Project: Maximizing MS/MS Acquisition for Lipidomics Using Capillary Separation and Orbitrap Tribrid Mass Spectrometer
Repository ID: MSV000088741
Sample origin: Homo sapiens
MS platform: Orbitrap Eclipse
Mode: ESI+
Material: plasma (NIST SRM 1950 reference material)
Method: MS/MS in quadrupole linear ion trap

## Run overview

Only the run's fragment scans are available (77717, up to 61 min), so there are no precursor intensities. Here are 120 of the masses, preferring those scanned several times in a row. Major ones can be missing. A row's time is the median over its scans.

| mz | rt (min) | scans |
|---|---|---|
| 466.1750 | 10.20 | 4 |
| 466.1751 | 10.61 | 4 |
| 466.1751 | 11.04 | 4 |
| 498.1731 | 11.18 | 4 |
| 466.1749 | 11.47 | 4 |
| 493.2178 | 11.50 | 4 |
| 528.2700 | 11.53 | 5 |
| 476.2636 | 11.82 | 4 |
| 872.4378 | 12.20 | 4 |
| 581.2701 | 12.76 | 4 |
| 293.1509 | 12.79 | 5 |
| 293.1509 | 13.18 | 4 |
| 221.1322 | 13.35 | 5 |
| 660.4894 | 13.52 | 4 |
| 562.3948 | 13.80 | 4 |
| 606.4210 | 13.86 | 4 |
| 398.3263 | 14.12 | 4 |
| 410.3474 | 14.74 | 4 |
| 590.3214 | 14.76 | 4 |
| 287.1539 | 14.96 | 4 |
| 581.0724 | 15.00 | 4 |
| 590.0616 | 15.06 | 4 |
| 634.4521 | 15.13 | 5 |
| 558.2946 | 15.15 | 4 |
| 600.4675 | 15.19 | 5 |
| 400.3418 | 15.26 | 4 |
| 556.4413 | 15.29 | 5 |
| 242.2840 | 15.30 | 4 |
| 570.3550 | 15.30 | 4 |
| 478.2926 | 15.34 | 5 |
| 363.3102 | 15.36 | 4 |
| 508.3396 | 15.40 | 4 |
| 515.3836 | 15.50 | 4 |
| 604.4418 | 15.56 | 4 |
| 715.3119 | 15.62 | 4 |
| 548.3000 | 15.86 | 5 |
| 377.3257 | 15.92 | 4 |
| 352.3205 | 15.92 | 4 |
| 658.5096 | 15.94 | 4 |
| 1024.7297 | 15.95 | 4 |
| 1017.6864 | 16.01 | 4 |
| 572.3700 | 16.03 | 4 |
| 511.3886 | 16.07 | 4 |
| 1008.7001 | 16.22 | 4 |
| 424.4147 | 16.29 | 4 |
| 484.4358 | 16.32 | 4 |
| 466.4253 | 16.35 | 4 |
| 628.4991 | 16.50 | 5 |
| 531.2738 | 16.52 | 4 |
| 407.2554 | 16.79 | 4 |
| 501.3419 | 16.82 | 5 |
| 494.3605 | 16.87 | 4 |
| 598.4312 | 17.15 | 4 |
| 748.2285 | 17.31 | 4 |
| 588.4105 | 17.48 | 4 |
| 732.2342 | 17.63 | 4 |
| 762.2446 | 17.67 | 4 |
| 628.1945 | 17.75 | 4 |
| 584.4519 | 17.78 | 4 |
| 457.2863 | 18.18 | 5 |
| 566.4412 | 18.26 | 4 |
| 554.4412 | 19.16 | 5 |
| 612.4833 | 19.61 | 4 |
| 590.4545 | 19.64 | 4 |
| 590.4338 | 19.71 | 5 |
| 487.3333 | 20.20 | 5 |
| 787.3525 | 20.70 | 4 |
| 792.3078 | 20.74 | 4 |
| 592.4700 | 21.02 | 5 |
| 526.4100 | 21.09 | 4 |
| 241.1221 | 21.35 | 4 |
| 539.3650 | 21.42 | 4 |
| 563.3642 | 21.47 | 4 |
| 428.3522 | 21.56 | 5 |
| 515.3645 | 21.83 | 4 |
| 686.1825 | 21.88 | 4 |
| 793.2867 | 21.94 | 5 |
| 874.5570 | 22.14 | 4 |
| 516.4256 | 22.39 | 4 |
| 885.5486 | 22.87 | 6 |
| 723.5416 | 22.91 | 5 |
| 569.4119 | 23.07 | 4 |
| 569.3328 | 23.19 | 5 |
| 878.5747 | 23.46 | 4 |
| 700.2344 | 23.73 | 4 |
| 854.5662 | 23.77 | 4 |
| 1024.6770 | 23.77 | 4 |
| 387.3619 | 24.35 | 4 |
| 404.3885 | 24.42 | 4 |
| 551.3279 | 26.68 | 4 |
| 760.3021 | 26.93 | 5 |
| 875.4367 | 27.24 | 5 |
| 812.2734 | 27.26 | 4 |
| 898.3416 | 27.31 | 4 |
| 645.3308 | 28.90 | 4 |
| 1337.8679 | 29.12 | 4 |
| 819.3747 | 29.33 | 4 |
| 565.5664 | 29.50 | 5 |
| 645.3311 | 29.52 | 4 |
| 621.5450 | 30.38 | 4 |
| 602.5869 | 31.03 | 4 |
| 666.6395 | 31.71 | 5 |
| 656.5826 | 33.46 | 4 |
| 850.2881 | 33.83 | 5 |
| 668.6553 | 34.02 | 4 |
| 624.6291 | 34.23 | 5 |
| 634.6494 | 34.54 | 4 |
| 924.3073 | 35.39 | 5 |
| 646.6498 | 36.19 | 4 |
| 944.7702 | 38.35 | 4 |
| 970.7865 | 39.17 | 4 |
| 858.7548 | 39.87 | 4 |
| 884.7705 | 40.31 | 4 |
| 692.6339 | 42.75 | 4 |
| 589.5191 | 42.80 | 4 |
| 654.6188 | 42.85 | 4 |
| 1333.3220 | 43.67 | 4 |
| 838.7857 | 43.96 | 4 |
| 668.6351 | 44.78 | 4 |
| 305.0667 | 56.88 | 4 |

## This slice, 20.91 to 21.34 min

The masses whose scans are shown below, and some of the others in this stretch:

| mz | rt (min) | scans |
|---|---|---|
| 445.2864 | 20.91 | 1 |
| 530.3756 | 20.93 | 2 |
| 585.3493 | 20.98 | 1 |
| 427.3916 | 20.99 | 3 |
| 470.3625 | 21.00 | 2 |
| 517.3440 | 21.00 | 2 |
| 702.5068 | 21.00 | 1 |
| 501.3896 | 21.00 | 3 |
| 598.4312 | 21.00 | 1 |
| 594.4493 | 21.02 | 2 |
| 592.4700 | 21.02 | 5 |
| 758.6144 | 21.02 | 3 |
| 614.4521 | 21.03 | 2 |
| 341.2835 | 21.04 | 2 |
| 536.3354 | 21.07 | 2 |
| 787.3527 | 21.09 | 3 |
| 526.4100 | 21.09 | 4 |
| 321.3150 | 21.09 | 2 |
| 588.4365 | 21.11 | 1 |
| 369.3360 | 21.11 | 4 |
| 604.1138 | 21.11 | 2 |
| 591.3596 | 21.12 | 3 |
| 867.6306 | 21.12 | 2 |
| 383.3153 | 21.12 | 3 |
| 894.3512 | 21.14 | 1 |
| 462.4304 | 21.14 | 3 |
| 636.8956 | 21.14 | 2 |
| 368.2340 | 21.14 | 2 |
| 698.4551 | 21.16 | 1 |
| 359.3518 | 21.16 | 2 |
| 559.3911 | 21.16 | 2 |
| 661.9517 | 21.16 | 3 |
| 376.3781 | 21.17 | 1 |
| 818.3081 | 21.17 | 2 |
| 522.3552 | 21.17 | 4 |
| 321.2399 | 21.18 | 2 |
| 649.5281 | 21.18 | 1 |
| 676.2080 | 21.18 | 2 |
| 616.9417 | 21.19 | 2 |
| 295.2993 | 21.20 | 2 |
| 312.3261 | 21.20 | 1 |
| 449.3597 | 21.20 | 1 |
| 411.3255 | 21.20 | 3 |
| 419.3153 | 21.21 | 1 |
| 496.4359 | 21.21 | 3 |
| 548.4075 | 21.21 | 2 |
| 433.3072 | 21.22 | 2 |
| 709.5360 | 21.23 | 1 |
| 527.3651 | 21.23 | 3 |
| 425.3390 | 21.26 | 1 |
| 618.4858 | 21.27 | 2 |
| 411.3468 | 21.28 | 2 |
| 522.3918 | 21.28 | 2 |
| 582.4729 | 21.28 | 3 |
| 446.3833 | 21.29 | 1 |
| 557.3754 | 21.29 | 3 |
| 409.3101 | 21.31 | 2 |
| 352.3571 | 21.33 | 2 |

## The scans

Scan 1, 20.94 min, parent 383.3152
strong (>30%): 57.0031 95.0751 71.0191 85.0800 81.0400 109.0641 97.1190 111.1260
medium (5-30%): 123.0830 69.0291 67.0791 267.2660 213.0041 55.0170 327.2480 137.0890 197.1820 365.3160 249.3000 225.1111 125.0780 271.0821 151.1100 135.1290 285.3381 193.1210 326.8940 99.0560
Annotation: Tentative composition C23H43O4+. This scan alone may not settle the call. Some main peaks are unassigned, so the spectrum may be mixed.

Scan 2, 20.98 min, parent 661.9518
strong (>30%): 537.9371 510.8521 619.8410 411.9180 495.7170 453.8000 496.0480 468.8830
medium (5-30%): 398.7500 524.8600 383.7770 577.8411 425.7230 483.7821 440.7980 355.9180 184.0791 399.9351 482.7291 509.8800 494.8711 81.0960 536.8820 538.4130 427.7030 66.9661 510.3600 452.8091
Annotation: Reads as inorganic or metal-containing ion. Confidence 0.65.

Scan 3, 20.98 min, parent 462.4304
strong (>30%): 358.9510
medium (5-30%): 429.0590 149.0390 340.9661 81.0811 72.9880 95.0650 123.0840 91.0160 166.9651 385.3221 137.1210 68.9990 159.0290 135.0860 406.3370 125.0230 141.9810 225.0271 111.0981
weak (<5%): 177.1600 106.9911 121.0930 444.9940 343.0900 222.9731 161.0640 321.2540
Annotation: Tentative composition C30H56NO2+. This scan alone may not settle the call. Some main peaks are unassigned, so the spectrum may be mixed.

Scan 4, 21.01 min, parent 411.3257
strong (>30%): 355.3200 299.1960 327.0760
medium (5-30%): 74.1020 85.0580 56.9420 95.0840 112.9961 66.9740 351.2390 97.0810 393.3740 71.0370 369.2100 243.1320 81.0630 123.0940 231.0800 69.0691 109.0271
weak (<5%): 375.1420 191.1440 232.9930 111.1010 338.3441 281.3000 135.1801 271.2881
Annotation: Tentative composition C28H43O2+. This scan alone may not settle the call. Some main peaks are unassigned, so the spectrum may be mixed.

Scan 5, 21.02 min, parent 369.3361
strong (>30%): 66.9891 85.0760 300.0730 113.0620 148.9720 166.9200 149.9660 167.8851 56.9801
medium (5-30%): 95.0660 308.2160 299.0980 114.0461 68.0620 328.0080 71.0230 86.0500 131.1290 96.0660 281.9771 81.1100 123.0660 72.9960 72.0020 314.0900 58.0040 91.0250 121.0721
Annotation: Formula: undetermined. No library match.

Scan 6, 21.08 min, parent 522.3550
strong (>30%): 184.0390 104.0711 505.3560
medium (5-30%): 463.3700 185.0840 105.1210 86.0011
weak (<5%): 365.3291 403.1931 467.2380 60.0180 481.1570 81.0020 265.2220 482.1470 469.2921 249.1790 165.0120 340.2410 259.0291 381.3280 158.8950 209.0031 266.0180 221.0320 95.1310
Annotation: Tentative composition C26H53NO7P+. This scan alone may not settle the call.

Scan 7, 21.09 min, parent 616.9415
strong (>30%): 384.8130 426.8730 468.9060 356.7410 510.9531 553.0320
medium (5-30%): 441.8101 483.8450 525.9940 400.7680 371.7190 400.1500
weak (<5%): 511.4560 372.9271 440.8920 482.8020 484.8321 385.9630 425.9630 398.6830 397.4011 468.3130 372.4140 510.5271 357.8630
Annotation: Reads as inorganic or metal-containing ion. Confidence 0.65.

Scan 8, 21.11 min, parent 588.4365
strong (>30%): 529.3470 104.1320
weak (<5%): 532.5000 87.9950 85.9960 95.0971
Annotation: Ion formula C30H64NNaO6P+; adduct and structure open. This ion alone may not settle the call.

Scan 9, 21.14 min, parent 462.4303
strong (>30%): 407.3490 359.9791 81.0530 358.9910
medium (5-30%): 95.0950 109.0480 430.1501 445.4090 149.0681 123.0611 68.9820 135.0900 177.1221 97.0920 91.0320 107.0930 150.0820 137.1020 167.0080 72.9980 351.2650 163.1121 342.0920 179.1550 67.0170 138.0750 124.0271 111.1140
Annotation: Tentative composition C30H56NO2+. This scan alone may not settle the call. Some main peaks are unassigned, so the spectrum may be mixed.

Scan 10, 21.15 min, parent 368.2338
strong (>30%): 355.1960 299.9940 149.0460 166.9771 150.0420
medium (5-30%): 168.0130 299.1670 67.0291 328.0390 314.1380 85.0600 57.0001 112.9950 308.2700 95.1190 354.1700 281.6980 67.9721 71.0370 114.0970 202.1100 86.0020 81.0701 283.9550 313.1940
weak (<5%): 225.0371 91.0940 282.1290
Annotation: Reads as siloxane background ion. This scan alone may not settle the call. Confidence 0.93.

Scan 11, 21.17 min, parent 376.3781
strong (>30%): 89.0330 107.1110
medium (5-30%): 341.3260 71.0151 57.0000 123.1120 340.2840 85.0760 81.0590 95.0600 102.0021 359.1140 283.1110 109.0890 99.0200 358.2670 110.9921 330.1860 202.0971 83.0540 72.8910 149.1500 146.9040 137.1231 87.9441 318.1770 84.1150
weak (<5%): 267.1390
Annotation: Formula: undetermined. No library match.

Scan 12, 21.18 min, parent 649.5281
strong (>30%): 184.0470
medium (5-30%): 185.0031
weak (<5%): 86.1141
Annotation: Tentative composition C35H74N2O6P+.

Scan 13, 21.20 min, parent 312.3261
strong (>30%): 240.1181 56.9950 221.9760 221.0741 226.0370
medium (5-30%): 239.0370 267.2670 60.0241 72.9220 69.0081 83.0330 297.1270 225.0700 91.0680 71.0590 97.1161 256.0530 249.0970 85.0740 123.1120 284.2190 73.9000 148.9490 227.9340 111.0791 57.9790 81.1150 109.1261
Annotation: Neutral losses: C2H7N to 267.2670. Formula: undetermined. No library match.

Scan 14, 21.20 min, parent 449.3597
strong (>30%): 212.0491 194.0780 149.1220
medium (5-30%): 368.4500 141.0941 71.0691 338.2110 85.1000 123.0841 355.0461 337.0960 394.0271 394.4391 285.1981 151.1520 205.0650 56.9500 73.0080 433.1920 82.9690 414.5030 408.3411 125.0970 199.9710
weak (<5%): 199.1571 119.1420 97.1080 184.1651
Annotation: Tentative composition C26H50NaO4+. This ion alone may not settle the call. Some main peaks are unassigned, so the spectrum may be mixed.

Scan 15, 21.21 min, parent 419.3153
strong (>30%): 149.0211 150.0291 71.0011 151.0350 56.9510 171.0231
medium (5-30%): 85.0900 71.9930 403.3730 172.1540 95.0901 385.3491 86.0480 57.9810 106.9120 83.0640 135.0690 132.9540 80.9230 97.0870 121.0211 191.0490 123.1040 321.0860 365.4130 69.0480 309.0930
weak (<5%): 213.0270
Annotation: Tentative composition C26H43O4+. This scan alone may not settle the call. Some main peaks are unassigned, so the spectrum may be mixed.

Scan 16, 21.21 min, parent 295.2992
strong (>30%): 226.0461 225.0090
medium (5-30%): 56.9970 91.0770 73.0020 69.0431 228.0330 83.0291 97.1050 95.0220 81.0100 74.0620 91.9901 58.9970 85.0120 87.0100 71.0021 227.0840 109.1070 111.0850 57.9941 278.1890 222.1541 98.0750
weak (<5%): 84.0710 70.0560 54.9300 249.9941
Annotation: Tentative composition C20H39O+. This scan alone may not settle the call. Some main peaks are unassigned, so the spectrum may be mixed.

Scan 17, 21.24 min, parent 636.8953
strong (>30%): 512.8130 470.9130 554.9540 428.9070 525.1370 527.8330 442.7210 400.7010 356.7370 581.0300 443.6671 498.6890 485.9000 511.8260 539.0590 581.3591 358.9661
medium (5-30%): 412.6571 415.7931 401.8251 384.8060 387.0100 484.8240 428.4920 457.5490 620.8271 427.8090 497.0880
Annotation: Reads as inorganic or metal-containing ion. Confidence 0.65.

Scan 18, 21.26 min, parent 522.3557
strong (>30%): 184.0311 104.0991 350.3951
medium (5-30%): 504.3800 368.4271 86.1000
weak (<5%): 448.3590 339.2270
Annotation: Ion formula C26H53NO7P+; adduct and structure open. This scan alone may not settle the call.

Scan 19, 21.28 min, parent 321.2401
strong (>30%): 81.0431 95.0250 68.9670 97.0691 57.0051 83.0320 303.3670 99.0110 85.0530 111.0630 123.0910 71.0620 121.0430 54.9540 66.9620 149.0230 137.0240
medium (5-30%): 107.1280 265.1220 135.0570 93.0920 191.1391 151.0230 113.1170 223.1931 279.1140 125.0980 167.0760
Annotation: Formula: undetermined. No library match.

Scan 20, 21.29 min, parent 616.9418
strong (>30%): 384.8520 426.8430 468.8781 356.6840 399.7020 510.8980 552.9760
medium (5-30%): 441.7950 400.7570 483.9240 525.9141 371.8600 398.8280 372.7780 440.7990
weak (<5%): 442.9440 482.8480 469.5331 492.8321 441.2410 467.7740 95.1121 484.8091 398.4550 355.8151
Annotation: Reads as inorganic or metal-containing ion. Confidence 0.65.

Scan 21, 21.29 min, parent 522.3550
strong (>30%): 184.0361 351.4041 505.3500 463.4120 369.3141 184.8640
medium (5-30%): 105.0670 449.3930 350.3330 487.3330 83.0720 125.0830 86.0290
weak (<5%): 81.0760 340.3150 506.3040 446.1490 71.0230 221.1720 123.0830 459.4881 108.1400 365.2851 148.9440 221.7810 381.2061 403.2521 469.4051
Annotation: Ion formula C26H53NO7P+; adduct and structure open. Confidence 0.97. Class: Glycerophospholipids. This scan alone may not settle the call.
Peak assignments: 184.0361 = C4H11NO5P+

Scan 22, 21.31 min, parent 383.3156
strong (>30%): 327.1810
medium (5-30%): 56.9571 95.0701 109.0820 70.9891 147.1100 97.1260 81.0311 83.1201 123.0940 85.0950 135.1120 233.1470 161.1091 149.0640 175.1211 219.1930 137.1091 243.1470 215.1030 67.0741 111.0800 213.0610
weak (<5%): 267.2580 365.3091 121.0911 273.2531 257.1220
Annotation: Formula: undetermined. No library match.

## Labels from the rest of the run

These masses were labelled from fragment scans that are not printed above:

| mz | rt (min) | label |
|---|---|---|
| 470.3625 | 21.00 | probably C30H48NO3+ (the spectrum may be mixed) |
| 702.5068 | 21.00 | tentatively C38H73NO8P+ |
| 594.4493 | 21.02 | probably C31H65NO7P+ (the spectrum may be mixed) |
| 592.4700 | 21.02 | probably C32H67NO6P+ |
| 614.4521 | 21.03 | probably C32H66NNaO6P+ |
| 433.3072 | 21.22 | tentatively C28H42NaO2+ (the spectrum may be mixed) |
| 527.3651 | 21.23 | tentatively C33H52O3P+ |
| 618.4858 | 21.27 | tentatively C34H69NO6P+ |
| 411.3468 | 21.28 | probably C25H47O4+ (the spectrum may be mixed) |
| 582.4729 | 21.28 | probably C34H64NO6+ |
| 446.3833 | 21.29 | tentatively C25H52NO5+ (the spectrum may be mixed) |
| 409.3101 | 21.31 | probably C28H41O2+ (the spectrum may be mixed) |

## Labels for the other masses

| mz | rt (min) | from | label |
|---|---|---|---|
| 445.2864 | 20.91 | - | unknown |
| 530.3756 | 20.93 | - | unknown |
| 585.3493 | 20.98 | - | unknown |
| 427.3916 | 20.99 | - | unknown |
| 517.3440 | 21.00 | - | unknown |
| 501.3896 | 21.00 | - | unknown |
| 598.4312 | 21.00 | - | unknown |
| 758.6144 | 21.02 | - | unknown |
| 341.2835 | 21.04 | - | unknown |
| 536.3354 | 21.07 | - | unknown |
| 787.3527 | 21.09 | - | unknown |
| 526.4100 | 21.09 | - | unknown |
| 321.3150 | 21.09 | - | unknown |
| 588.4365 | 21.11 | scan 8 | probably C30H64NNaO6P+ |
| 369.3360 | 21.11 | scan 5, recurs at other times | unknown (perhaps background, or a peak's tail) |
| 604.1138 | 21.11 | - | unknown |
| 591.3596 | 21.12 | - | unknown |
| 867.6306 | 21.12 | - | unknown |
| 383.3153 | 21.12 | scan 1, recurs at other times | tentatively C23H43O4+ (the spectrum may be mixed) (perhaps background, or a peak's tail) |
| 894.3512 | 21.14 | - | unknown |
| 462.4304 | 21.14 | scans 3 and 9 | tentatively C30H56NO2+ (the spectrum may be mixed) |
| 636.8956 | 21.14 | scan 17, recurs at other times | probably an inorganic or metal-containing ion (perhaps background, or a peak's tail) |
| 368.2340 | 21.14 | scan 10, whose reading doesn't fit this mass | unknown |
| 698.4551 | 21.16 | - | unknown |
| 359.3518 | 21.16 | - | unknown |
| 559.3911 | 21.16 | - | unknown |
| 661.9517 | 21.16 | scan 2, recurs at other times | probably an inorganic or metal-containing ion (perhaps background, or a peak's tail) |
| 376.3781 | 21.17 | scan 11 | unknown |
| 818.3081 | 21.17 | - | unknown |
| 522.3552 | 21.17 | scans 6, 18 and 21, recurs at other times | tentatively C26H53NO7P+ (perhaps background, or a peak's tail) |
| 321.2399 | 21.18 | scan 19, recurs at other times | unknown (perhaps background, or a peak's tail) |
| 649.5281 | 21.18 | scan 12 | tentatively C35H74N2O6P+ |
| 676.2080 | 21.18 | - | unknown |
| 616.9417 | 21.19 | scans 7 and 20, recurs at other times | probably an inorganic or metal-containing ion (perhaps background, or a peak's tail) |
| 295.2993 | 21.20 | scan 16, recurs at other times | tentatively C20H39O+ (the spectrum may be mixed) (perhaps background, or a peak's tail) |
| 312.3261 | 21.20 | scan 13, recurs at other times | unknown (perhaps background, or a peak's tail) |
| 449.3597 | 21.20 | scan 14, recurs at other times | tentatively C26H50NaO4+ (the spectrum may be mixed) (perhaps background, or a peak's tail) |
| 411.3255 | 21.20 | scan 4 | tentatively C28H43O2+ (the spectrum may be mixed) |
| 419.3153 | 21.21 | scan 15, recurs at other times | tentatively C26H43O4+ (the spectrum may be mixed) (perhaps background, or a peak's tail) |
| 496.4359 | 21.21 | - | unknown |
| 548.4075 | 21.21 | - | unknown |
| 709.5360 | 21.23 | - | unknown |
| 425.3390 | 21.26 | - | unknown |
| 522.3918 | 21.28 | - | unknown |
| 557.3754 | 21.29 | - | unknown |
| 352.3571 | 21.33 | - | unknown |